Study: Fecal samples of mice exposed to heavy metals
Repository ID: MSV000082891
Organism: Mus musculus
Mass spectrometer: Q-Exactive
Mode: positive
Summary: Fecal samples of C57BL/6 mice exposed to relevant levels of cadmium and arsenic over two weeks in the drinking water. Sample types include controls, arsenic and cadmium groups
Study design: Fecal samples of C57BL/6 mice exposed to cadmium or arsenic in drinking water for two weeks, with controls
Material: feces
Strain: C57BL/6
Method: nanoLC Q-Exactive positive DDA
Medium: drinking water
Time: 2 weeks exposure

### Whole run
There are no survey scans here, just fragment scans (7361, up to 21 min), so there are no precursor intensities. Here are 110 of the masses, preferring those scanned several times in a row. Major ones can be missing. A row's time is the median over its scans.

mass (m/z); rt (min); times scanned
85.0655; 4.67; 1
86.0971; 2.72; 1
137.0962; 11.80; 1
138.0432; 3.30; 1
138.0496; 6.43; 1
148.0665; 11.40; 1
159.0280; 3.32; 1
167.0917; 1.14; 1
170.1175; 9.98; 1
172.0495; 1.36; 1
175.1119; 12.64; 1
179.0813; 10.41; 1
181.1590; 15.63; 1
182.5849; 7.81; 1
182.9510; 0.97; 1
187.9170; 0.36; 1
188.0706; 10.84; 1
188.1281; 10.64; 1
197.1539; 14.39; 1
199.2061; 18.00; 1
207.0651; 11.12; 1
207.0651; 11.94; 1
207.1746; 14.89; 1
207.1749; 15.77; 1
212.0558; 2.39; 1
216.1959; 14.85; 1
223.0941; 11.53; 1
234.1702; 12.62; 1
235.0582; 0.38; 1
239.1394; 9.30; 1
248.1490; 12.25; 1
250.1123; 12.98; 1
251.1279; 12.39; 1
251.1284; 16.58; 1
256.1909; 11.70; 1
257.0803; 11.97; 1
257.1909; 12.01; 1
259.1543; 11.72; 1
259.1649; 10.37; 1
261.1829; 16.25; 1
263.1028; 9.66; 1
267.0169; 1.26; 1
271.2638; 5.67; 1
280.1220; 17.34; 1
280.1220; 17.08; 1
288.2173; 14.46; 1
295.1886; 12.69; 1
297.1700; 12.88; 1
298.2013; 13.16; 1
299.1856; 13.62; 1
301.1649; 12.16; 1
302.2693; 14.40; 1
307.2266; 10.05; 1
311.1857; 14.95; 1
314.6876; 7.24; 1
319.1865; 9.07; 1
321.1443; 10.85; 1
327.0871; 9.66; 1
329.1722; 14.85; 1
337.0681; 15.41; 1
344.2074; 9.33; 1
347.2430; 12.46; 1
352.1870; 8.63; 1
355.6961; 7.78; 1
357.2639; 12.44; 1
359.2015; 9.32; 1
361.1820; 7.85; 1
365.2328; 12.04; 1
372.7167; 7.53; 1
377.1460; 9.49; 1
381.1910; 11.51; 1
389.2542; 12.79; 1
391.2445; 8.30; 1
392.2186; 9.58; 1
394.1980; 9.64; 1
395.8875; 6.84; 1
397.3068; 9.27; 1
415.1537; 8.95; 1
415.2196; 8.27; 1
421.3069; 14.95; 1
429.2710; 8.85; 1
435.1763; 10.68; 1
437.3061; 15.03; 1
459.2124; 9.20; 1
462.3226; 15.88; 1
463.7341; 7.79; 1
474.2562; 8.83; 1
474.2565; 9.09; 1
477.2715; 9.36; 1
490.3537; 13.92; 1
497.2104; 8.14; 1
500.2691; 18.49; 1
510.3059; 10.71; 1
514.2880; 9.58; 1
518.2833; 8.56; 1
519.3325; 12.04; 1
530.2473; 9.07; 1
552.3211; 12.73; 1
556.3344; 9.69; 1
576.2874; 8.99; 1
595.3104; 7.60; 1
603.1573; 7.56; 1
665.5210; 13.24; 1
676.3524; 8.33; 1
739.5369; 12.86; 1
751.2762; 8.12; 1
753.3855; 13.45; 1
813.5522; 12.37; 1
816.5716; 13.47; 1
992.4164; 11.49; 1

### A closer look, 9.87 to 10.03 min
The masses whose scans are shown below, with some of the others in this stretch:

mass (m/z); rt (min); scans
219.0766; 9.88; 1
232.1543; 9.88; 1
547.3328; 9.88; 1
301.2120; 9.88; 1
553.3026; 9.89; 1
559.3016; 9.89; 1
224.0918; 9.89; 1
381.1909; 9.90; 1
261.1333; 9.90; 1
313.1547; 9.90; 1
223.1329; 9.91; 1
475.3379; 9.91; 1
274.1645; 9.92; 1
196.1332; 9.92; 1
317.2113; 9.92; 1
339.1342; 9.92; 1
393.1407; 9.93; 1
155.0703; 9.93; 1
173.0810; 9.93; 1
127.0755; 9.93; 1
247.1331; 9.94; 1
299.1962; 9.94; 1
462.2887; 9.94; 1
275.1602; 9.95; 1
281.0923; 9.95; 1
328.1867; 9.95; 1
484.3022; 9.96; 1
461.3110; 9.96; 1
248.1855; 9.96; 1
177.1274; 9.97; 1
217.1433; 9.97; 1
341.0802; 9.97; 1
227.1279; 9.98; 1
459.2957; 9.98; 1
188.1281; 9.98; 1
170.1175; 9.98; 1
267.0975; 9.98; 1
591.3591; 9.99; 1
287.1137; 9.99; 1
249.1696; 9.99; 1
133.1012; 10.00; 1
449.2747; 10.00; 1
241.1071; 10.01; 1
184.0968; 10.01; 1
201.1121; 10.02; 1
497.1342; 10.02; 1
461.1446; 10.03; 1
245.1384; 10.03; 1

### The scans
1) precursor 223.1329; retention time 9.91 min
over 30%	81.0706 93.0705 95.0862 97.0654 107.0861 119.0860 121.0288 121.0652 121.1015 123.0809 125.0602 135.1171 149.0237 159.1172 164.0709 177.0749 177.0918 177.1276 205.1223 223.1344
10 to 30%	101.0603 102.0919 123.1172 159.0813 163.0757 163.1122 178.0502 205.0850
Precursor loses H2O to 205.1223, CH2O2 to 177.1276, C2H6O to 177.0918, CH2O2 + H2O to 159.1172. By mass alone: 159.1172 C12H15+, 135.1171 C10H15+, 123.1172 C9H15+, 121.1015 C9H13+, 119.0860 C9H11+, 107.0861 C8H11+, 102.0919 C5H12NO+, 101.0603 C5H9O2+, 97.0654 C6H9O+, 95.0862 C7H11+, 93.0705 C7H9+, 81.0706 C6H9+. No confident formula. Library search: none.

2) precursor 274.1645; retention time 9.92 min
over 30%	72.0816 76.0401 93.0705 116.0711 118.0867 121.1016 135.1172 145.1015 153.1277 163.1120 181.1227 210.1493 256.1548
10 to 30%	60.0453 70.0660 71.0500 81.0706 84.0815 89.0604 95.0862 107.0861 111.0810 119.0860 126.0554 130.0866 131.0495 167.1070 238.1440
Tentative composition C13H24NO5+.
Assigned peaks: 60.0453 = C2H6NO+ | 70.0660 = C4H8N+ | 71.0500 = C4H7O+ | 72.0816 = C4H10N+ | 76.0401 = C2H6NO2+ loss of C11H18O3 | 81.0706 = C6H9+ loss of C7H15NO5 | 84.0815 = C5H10N+ loss of C8H14O5 | 89.0604 = C4H9O2+ loss of C9H15NO3 | 93.0705 = C7H9+ loss of C6H15NO5 | 95.0862 = C7H11+ loss of C6H13NO5 | 107.0861 = C8H11+ loss of C5H13NO5 | 111.0810 = C7H11O+ loss of C6H13NO4 | 116.0711 = C5H10NO2+ loss of C8H14O3 | 118.0867 = C5H12NO2+ loss of C8H12O3 | 119.0860 = C9H11+ | 121.1016 = C9H13+ loss of C4H11NO5 | 126.0554 = C6H8NO2+ loss of C7H16O3 | 130.0866 = C6H12NO2+ loss of C7H12O3 | 131.0495 = C9H7O+ | 135.1172 = C10H15+ loss of C3H9NO5 | 145.1015 = C11H13+ | 153.1277 = C10H17O+ loss of C3H7NO4 | 163.1120 = C11H15O+ | 167.1070 = C10H15O2+ loss of C3H9NO3 | 181.1227 = C11H17O2+ loss of C2H7NO3 | 210.1493 = C12H20NO2+ loss of CH2O2 + H2O | 238.1440 = C13H20NO3+ loss of 2 H2O | 256.1548 = C13H22NO4+ loss of H2O

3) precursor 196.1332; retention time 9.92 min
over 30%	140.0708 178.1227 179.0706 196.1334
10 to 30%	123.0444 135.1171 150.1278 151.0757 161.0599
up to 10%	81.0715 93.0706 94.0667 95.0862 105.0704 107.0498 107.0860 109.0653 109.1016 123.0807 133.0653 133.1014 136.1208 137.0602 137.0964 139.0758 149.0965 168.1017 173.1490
Ion formula C11H18NO2+; adduct and structure open. This scan alone may not settle the call.
Assigned peaks: 93.0706 = C7H9+ loss of C4H9NO2 | 95.0862 = C7H11+ loss of C4H7NO2 | 105.0704 = C8H9+ loss of C3H9NO2 | 107.0498 = C7H7O+ loss of C4H11NO | 107.0860 = C8H11+ loss of C3H7NO2 | 109.0653 = C7H9O+ loss of C4H9NO | 109.1016 = C8H13+ loss of C3H5NO2 | 123.0444 = C7H7O2+ loss of C4H11N | 123.0807 = C8H11O+ loss of C3H7NO | 133.0653 = C9H9O+ | 133.1014 = C10H13+ loss of CH5NO2 | 135.1171 = C10H15+ loss of CH3NO2 | 137.0602 = C8H9O2+ loss of C3H9N | 137.0964 = C9H13O+ loss of C2H5NO | 139.0758 = C8H11O2+ loss of C3H7N | 140.0708 = C7H10NO2+ loss of C4H8 | 149.0965 = C10H13O+ loss of CH5NO | 150.1278 = C10H16N+ loss of CH2O2 | 151.0757 = C9H11O2+ loss of C2H7N | 178.1227 = C11H16NO+ loss of H2O | 196.1334 = C11H18NO2+ (precursor)

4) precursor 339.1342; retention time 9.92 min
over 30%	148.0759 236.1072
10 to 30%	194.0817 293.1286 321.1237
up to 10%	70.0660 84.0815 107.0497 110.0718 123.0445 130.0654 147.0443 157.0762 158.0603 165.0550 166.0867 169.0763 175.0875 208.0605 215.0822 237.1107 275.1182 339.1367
Ion C19H19N2O4+, likely [M+H]+ of C19H18N2O4; structure open. Likely class: Carboxylic acids and derivatives.
Structure candidates for C19H18N2O4 [M+H]+, most likely first: O=C(CNC(Cc1ccc(O)cc1)C(=O)O)c1c[nH]c2ccccc12 (in silico), p=0.11 | something else, p=0.89
Assigned peaks: 107.0497 = C7H7O+ | 148.0759 = C9H10NO+ loss of C10H9NO3 | 165.0550 = C9H9O3+ loss of C10H10N2O | 169.0763 = C11H9N2+ loss of C8H10O4 | 194.0817 = C10H12NO3+ loss of C9H7NO | 215.0822 = C12H11N2O2+ loss of C7H8O2 | 236.1072 = C16H14NO+ loss of C3H5NO3 | 293.1286 = C18H17N2O2+ loss of CH2O2 | 321.1237 = C19H17N2O3+ loss of H2O | 339.1367 = C19H19N2O4+ (precursor)

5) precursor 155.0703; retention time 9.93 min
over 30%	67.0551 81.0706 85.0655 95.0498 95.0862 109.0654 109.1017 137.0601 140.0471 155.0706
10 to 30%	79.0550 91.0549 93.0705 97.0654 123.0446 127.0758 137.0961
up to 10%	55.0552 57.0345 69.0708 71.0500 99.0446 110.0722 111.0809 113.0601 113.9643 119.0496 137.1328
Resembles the [M+H]+ spectrum of 2-(hydroxymethyl)benzoic acid (O=C(O)c1ccccc1CO, m/z 153.0546); the precursor differs by +H2. So [M+H]+ of C8H10O3. The scaffold is a hypothesis.
Assigned peaks: 55.0552 = C4H7+ loss of C4H4O3 | 57.0345 = C3H5O+ loss of C5H6O2 | 67.0551 = C5H7+ loss of C3H4O3 | 69.0708 = C5H9+ loss of C3H2O3 | 71.0500 = C4H7O+ loss of C4H4O2 | 79.0550 = C6H7+ loss of C2H4O3 | 81.0706 = C6H9+ loss of C2H2O3 | 85.0655 = C5H9O+ loss of C3H2O2 | 91.0549 = C7H7+ loss of CH2O2 + H2O | 93.0705 = C7H9+ loss of CH2O3 | 95.0498 = C6H7O+ loss of C2H4O2 | 97.0654 = C6H9O+ loss of C2H2O2 | 99.0446 = C5H7O2+ loss of C3H4O | 109.0654 = C7H9O+ loss of CH2O2 | 111.0809 = C7H11O+ loss of CO2 | 113.0601 = C6H9O2+ loss of C2H2O | 123.0446 = C7H7O2+ loss of CH4O | 127.0758 = C7H11O2+ loss of CO | 137.0601 = C8H9O2+ loss of H2O | 155.0706 = C8H11O3+ (precursor)

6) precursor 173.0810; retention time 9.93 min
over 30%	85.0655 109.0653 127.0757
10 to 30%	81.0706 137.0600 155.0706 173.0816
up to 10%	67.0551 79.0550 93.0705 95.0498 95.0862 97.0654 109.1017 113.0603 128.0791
Ion formula C8H13O4+; adduct and structure open. May be an in-source fragment.
Assigned peaks: 67.0551 = C5H7+ loss of C3H6O4 | 81.0706 = C6H9+ loss of C2H4O4 | 85.0655 = C5H9O+ loss of C3H4O3 | 93.0705 = C7H9+ loss of CH4O4 | 109.0653 = C7H9O+ loss of CH2O2 + H2O | 127.0757 = C7H11O2+ loss of CH2O2 | 137.0600 = C8H9O2+ loss of 2 H2O | 155.0706 = C8H11O3+ loss of H2O | 173.0816 = C8H13O4+ (precursor)

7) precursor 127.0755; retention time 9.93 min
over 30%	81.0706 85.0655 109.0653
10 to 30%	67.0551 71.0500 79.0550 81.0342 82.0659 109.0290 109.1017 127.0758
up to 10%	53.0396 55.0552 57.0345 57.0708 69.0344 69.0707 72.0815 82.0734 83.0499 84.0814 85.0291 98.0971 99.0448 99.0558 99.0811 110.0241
Ion formula C7H11O2+; adduct and structure open.
Assigned peaks: 55.0552 = C4H7+ loss of C3H4O2 | 57.0345 = C3H5O+ loss of C4H6O | 57.0708 = C4H9+ loss of C3H2O2 | 67.0551 = C5H7+ loss of C2H4O2 | 69.0344 = C4H5O+ loss of C3H6O | 69.0707 = C5H9+ loss of C2H2O2 | 71.0500 = C4H7O+ loss of C3H4O | 79.0550 = C6H7+ loss of CH4O2 | 81.0342 = C5H5O+ loss of C2H6O | 81.0706 = C6H9+ loss of CH2O2 | 83.0499 = C5H7O+ loss of C2H4O | 85.0655 = C5H9O+ loss of C2H2O | 99.0811 = C6H11O+ loss of CO | 109.0653 = C7H9O+ loss of H2O | 127.0758 = C7H11O2+ (precursor)

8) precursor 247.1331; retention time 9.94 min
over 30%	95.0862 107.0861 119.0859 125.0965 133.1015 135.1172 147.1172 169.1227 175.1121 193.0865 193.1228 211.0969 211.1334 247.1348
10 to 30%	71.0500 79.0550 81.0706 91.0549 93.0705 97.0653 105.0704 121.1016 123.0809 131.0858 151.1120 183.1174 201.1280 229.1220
Ion formula C15H19O3+; adduct and structure open.
Assigned peaks: 71.0500 = C4H7O+ loss of C11H12O2 | 79.0550 = C6H7+ loss of C9H12O3 | 81.0706 = C6H9+ loss of C9H10O3 | 91.0549 = C7H7+ loss of C8H12O3 | 93.0705 = C7H9+ loss of C8H10O3 | 95.0862 = C7H11+ loss of C8H8O3 | 97.0653 = C6H9O+ loss of C9H10O2 | 105.0704 = C8H9+ loss of C7H10O3 | 107.0861 = C8H11+ loss of C7H8O3 | 119.0859 = C9H11+ loss of C6H8O3 | 121.1016 = C9H13+ loss of C6H6O3 | 123.0809 = C8H11O+ loss of C7H8O2 | 125.0965 = C8H13O+ loss of C7H6O2 | 131.0858 = C10H11+ loss of C5H8O3 | 133.1015 = C10H13+ loss of C5H6O3 | 135.1172 = C10H15+ loss of C5H4O3 | 147.1172 = C11H15+ loss of C4H4O3 | 151.1120 = C10H15O+ loss of C5H4O2 | 175.1121 = C12H15O+ loss of C3H4O2 | 183.1174 = C14H15+ loss of CH2O2 + H2O | 193.0865 = C11H13O3+ loss of C4H6 | 193.1228 = C12H17O2+ loss of C3H2O | 201.1280 = C14H17O+ loss of CH2O2 | 247.1348 = C15H19O3+ (precursor)

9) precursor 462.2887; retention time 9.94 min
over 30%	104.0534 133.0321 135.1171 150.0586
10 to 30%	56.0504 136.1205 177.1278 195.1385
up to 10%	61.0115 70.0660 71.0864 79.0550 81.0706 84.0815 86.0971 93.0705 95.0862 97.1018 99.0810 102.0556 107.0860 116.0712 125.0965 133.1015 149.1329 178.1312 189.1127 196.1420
Tentative composition C23H44NO6S+.
Assigned peaks: 56.0504 = C3H6N+ | 86.0971 = C5H12N+ | 97.1018 = C7H13+ | 102.0556 = C4H8NO2+ | 104.0534 = C4H10NS+ | 125.0965 = C8H13O+ | 133.0321 = C5H9O2S+ | 133.1015 = C10H13+ | 135.1171 = C10H15+ | 149.1329 = C11H17+ | 150.0586 = C5H12NO2S+ | 177.1278 = C12H17O+ | 195.1385 = C12H19O2+

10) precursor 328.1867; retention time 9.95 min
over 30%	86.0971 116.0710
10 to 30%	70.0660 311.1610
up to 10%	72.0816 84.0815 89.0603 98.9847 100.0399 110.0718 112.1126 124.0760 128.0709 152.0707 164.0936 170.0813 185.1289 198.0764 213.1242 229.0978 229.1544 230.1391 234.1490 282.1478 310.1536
Ion C15H26N3O5+, likely [M+H]+ of C15H25N3O5; structure open.
Assigned peaks: 70.0660 = C4H8N+ | 72.0816 = C4H10N+ | 84.0815 = C5H10N+ | 86.0971 = C5H12N+ | 100.0399 = C4H6NO2+ | 112.1126 = C7H14N+ | 116.0710 = C5H10NO2+ | 185.1289 = C9H17N2O2+ loss of C6H9NO3 | 229.0978 = C13H13N2O2+ | 311.1610 = C15H23N2O5+ loss of NH3

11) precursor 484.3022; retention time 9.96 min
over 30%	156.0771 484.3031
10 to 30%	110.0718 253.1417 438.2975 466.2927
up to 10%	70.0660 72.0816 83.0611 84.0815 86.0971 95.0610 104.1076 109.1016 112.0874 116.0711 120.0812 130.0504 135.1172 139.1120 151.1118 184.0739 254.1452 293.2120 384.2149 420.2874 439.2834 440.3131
Tentative composition C24H42N3O7+. This ion alone may not settle the call.
Assigned peaks: 70.0660 = C4H8N+ | 72.0816 = C4H10N+ | 84.0815 = C5H10N+ | 86.0971 = C5H12N+ | 95.0610 = C5H7N2+ | 104.1076 = C5H14NO+ | 110.0718 = C5H8N3+ | 112.0874 = C5H10N3+ | 116.0711 = C5H10NO2+ | 120.0812 = C8H10N+ | 135.1172 = C10H15+ | 139.1120 = C9H15O+ | 156.0771 = C6H10N3O2+ | 253.1417 = C9H21N2O6+ | 293.2120 = C18H29O3+ loss of C6H13N3O4 | 384.2149 = C18H30N3O6+ loss of C6H12O | 420.2874 = C23H38N3O4+ loss of CH2O2 + H2O | 438.2975 = C23H40N3O5+ loss of CH2O2 | 439.2834 = C23H39N2O6+ loss of CH3NO | 440.3131 = C23H42N3O5+ loss of CO2 | 466.2927 = C24H40N3O6+ loss of H2O | 484.3031 = C24H42N3O7+ (precursor)

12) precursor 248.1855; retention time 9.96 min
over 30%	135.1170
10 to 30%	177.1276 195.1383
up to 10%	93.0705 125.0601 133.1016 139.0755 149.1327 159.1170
Ion formula C12H26NO4+; adduct and structure open.
Assigned peaks: 133.1016 = C10H13+ | 135.1170 = C10H15+ | 149.1327 = C11H17+ | 177.1276 = C12H17O+ | 195.1383 = C12H19O2+ loss of 2 H2O + NH3

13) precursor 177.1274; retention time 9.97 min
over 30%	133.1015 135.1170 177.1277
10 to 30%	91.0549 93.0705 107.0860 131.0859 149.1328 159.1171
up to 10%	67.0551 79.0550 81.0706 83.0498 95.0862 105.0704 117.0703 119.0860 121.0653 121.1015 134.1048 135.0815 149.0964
Ion formula C12H17O+; adduct and structure open.
Assigned peaks: 67.0551 = C5H7+ loss of C7H10O | 79.0550 = C6H7+ loss of C6H10O | 81.0706 = C6H9+ loss of C6H8O | 91.0549 = C7H7+ loss of C5H10O | 93.0705 = C7H9+ loss of C5H8O | 95.0862 = C7H11+ loss of C5H6O | 105.0704 = C8H9+ loss of C4H8O | 107.0860 = C8H11+ loss of C4H6O | 117.0703 = C9H9+ loss of C3H8O | 119.0860 = C9H11+ loss of C3H6O | 121.1015 = C9H13+ loss of C3H4O | 131.0859 = C10H11+ loss of C2H6O | 133.1015 = C10H13+ loss of C2H4O | 135.1170 = C10H15+ loss of C2H2O | 149.1328 = C11H17+ loss of CO | 159.1171 = C12H15+ loss of H2O | 177.1277 = C12H17O+ (precursor)

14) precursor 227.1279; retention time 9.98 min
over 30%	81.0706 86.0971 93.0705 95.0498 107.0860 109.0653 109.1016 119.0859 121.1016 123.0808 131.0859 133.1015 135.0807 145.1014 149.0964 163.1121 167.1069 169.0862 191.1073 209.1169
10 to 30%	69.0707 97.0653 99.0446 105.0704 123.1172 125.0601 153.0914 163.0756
Precursor loses H2O to 209.1169, 2 H2O to 191.1073, C2H4O2 to 167.1069, CH2O2 + H2O to 163.1121. By mass alone: 133.1015 C10H13+, 123.1172 C9H15+, 121.1016 C9H13+, 119.0859 C9H11+, 109.1016 C8H13+, 109.0653 C7H9O+, 107.0860 C8H11+, 105.0704 C8H9+, 99.0446 C5H7O2+, 97.0653 C6H9O+, 95.0498 C6H7O+, 93.0705 C7H9+, 86.0971 C5H12N+, 81.0706 C6H9+, 69.0707 C5H9+. Often a marker: 86.0971 (leucine or isoleucine immonium); isomers are possible. No confident formula. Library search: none.

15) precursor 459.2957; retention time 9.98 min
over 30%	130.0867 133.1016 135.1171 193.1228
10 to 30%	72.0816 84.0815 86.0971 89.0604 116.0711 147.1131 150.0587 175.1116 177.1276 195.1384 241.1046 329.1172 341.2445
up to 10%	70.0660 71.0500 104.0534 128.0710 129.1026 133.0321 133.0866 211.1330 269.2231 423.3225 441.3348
By mass alone: 147.1131 C6H15N2O2+, 135.1171 C10H15+, 133.1016 C10H13+, 133.0866 C6H13O3+, 116.0711 C5H10NO2+, 89.0604 C4H9O2+, 86.0971 C5H12N+, 84.0815 C5H10N+, 72.0816 C4H10N+, 71.0500 C4H7O+, 70.0660 C4H8N+. Often a marker: 89.0604 (polyethylene glycol unit), 86.0971 (leucine or isoleucine immonium), 84.0815 (lysine or pipecolate immonium); isomers are possible. No confident formula. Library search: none.

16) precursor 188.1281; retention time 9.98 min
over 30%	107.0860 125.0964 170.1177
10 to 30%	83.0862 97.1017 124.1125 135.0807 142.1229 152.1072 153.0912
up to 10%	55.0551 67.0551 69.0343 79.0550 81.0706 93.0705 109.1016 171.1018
Tentatively 9-amino-9-oxononanoic acid, NC(=O)CCCCCCCC(=O)O (C9H17NO3, [M+H]+).
Structure candidates for C9H17NO3 [M+H]+, most likely first: 9-amino-9-oxononanoic acid, NC(=O)CCCCCCCC(=O)O, p=0.53 | 8-amino-7-oxononanoic acid, CC(N)C(=O)CCCCCC(=O)O, p=0.07 | 8-amino-2-methyl-8-oxooctanoic acid, CC(CCCCCC(N)=O)C(=O)O, p=0.05 | something else, p=0.35
Assigned peaks: 55.0551 = C4H7+ loss of C5H11NO3 | 67.0551 = C5H7+ loss of C4H11NO3 | 79.0550 = C6H7+ | 83.0862 = C6H11+ loss of C3H7NO3 | 93.0705 = C7H9+ | 97.1017 = C7H13+ loss of C2H5NO3 | 107.0860 = C8H11+ | 109.1016 = C8H13+ loss of CH5NO3 | 124.1125 = C8H14N+ loss of CH2O2 + H2O | 125.0964 = C8H13O+ loss of CH5NO2 | 135.0807 = C9H11O+ loss of 2 H2O + NH3 | 142.1229 = C8H16NO+ loss of CH2O2 | 152.1072 = C9H14NO+ loss of 2 H2O | 153.0912 = C9H13O2+ loss of H2O + NH3 | 170.1177 = C9H16NO2+ loss of H2O

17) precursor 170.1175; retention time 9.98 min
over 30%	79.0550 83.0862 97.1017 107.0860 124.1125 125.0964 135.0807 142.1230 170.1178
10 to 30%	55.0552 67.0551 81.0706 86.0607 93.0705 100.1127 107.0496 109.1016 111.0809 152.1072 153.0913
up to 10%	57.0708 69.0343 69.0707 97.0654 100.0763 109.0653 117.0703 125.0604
Appears at about the same time as scan 16, and together they fit one molecule, C9H17NO3, as [M+H]+ there and [M+H-H2O]+ here. So this ion is probably C9H16NO2+.
Assigned peaks: 55.0552 = C4H7+ loss of C5H9NO2 | 57.0708 = C4H9+ loss of C5H7NO2 | 67.0551 = C5H7+ loss of C4H9NO2 | 69.0343 = C4H5O+ loss of C5H11NO | 69.0707 = C5H9+ loss of C4H7NO2 | 79.0550 = C6H7+ loss of C3H9NO2 | 81.0706 = C6H9+ loss of C3H7NO2 | 83.0862 = C6H11+ loss of C3H5NO2 | 86.0607 = C4H8NO+ loss of C5H8O | 93.0705 = C7H9+ loss of C2H7NO2 | 97.0654 = C6H9O+ loss of C3H7NO | 97.1017 = C7H13+ loss of C2H3NO2 | 100.0763 = C5H10NO+ loss of C4H6O | 100.1127 = C6H14N+ loss of C3H2O2 | 107.0496 = C7H7O+ | 107.0860 = C8H11+ loss of CH5NO2 | 109.0653 = C7H9O+ loss of C2H7NO | 109.1016 = C8H13+ loss of CH3NO2 | 111.0809 = C7H11O+ loss of C2H5NO | 117.0703 = C9H9+ loss of 2 H2O + NH3 | 124.1125 = C8H14N+ loss of CH2O2 | 125.0604 = C7H9O2+ loss of C2H7N | 125.0964 = C8H13O+ loss of CH3NO | 135.0807 = C9H11O+ loss of H2O + NH3 | 142.1230 = C8H16NO+ loss of CO | 152.1072 = C9H14NO+ loss of H2O | 153.0913 = C9H13O2+ loss of NH3 | 170.1178 = C9H16NO2+ (precursor)

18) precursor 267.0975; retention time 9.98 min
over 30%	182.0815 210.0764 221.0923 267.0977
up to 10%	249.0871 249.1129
Ion C12H15N2O5+, likely [M+H]+ of C12H14N2O5; structure open.
Structure candidates for C12H14N2O5 [M+H]+, most likely first: O=C(O)CCCc1ccc(C(=O)NCC(=O)O)nc1 (in silico), p=0.19 | something else, p=0.81
Assigned peaks: 182.0815 = C9H12NO3+ loss of C3H3NO2 | 210.0764 = C10H12NO4+ loss of C2H3NO | 221.0923 = C11H13N2O3+ loss of CH2O2 | 267.0977 = C12H15N2O5+ (precursor)

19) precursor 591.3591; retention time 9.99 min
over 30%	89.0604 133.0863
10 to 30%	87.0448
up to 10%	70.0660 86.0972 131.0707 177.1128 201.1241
[M+H]+ of C26H54O14. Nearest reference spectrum HO-PEG13-OH, OCCOCCOCCOCCOCCOCCOCCOCCOCCOCCOCCOCCOCCO; the fit is partial, so an isomer is as likely.
Assigned peaks: 87.0448 = C4H7O2+ | 89.0604 = C4H9O2+ | 131.0707 = C6H11O3+ | 133.0863 = C6H13O3+ | 177.1128 = C8H17O4+

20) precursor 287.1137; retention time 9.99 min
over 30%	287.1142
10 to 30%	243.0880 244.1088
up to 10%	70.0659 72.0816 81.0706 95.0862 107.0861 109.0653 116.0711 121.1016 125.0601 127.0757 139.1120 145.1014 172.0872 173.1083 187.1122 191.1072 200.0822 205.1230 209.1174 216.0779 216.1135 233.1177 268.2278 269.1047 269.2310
Ion C14H15N4O3+, likely [M+H]+ of C14H14N4O3; structure open. Likely class: Pteridines and derivatives.
Structure candidates for C14H14N4O3 [M+H]+, most likely first: 10-(2-hydroxyethyl)-7,8-dimethylbenzo[g]pteridine-2,4-dione, Cc1cc2nc3c(=O)[nH]c(=O)nc-3n(CCO)c2cc1C, p=0.50 | something else, p=0.50
Assigned peaks: 70.0659 = C4H8N+ | 72.0816 = C4H10N+ | 81.0706 = C6H9+ | 95.0862 = C7H11+ loss of C7H4N4O3 | 107.0861 = C8H11+ loss of C6H4N4O3 | 109.0653 = C7H9O+ loss of C7H6N4O2 | 116.0711 = C5H10NO2+ loss of C9H5N3O | 125.0601 = C7H9O2+ loss of C7H6N4O | 127.0757 = C7H11O2+ loss of C7H4N4O | 145.1014 = C11H13+ loss of C3H2N4O3 | 172.0872 = C10H10N3+ loss of C4H5NO3 | 173.1083 = C11H13N2+ loss of C3H2N2O3 | 191.1072 = C12H15O2+ loss of C2N4O | 200.0822 = C11H10N3O+ loss of C3H5NO2 | 216.0779 = C11H10N3O2+ loss of C3H5NO | 216.1135 = C12H14N3O+ loss of C2HNO2 | 243.0880 = C12H11N4O2+ loss of C2H4O | 244.1088 = C13H14N3O2+ loss of HNCO | 269.1047 = C14H13N4O2+ loss of H2O | 287.1142 = C14H15N4O3+ (precursor)

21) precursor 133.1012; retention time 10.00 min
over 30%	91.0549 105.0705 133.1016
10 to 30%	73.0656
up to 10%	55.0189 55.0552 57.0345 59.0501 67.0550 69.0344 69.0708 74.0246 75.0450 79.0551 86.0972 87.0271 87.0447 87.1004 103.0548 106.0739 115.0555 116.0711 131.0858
Ion formula C10H13+; adduct and structure open.
Assigned peaks: 79.0551 = C6H7+ loss of C4H6 | 91.0549 = C7H7+ loss of C3H6 | 105.0705 = C8H9+ loss of C2H4 | 133.1016 = C10H13+ (precursor)

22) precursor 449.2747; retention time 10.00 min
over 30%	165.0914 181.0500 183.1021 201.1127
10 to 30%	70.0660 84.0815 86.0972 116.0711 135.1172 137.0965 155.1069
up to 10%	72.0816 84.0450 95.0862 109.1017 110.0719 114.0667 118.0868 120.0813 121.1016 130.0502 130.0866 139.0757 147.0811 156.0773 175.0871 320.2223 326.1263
By mass alone: 135.1172 C10H15+, 130.0502 C5H8NO3+, 120.0813 C8H10N+, 118.0868 C5H12NO2+, 116.0711 C5H10NO2+, 110.0719 C5H8N3+, 95.0862 C7H11+, 86.0972 C5H12N+, 84.0815 C5H10N+, 72.0816 C4H10N+, 70.0660 C4H8N+. Often a marker: 70.0660 (proline immonium); isomers are possible. No confident formula. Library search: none.

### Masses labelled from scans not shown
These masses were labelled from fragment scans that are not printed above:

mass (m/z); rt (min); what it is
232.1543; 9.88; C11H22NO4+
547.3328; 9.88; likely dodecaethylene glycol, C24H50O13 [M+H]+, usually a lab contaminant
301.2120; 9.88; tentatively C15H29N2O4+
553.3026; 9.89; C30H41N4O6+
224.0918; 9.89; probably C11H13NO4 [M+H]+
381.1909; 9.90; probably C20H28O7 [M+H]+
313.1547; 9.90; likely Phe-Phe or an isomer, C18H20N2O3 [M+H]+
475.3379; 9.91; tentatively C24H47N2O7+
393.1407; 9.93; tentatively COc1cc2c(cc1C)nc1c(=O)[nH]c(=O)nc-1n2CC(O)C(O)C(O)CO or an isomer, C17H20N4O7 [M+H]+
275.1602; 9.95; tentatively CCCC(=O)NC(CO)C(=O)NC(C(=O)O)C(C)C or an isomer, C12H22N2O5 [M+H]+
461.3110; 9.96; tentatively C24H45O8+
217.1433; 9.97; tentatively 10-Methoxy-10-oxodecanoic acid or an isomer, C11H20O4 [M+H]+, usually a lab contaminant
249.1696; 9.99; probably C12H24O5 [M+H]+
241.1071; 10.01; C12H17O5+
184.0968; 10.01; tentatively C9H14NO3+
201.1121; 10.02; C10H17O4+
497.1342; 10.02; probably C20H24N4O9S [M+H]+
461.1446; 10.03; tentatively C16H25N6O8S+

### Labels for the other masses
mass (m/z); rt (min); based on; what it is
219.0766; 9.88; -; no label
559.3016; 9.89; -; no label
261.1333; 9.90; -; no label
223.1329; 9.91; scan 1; no label
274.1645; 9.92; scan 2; tentatively C13H24NO5+
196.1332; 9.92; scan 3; probably C11H18NO2+
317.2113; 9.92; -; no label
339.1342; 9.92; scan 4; probably C19H18N2O4 [M+H]+
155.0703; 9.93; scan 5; probably C8H10O3 [M+H]+
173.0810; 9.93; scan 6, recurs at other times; C8H13O4+ (perhaps background, or a peak's tail)
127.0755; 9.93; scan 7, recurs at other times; C7H11O2+ (perhaps background, or a peak's tail)
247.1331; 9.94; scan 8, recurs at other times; C15H19O3+ (perhaps background, or a peak's tail)
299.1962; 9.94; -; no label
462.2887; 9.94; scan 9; tentatively C23H44NO6S+
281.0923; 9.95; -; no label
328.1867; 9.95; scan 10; probably C15H25N3O5 [M+H]+
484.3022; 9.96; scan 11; tentatively C24H42N3O7+
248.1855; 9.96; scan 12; C12H26NO4+
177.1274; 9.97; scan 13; C12H17O+
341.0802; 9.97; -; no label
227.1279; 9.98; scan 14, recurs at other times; no label (perhaps background, or a peak's tail)
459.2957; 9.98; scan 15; no label
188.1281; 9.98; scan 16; tentatively 9-amino-9-oxononanoic acid, C9H17NO3 [M+H]+
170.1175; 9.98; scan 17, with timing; probably [M+H-H2O]+ of the molecule that gives 188.1281 (tentatively 9-amino-9-oxononanoic acid)
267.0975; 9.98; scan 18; probably C12H14N2O5 [M+H]+
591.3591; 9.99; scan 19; tentatively HO-PEG13-OH or an isomer, C26H54O14 [M+H]+, usually a lab contaminant
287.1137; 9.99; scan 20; probably C14H14N4O3 [M+H]+
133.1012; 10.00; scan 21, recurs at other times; C10H13+ (perhaps background, or a peak's tail)
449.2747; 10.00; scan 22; no label
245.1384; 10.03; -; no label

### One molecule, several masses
- At 9.98 min, 2 masses probably come from one molecule, tentatively 9-amino-9-oxononanoic acid (C9H17NO3): 188.1281 [M+H]+ and 170.1175 [M+H-H2O]+.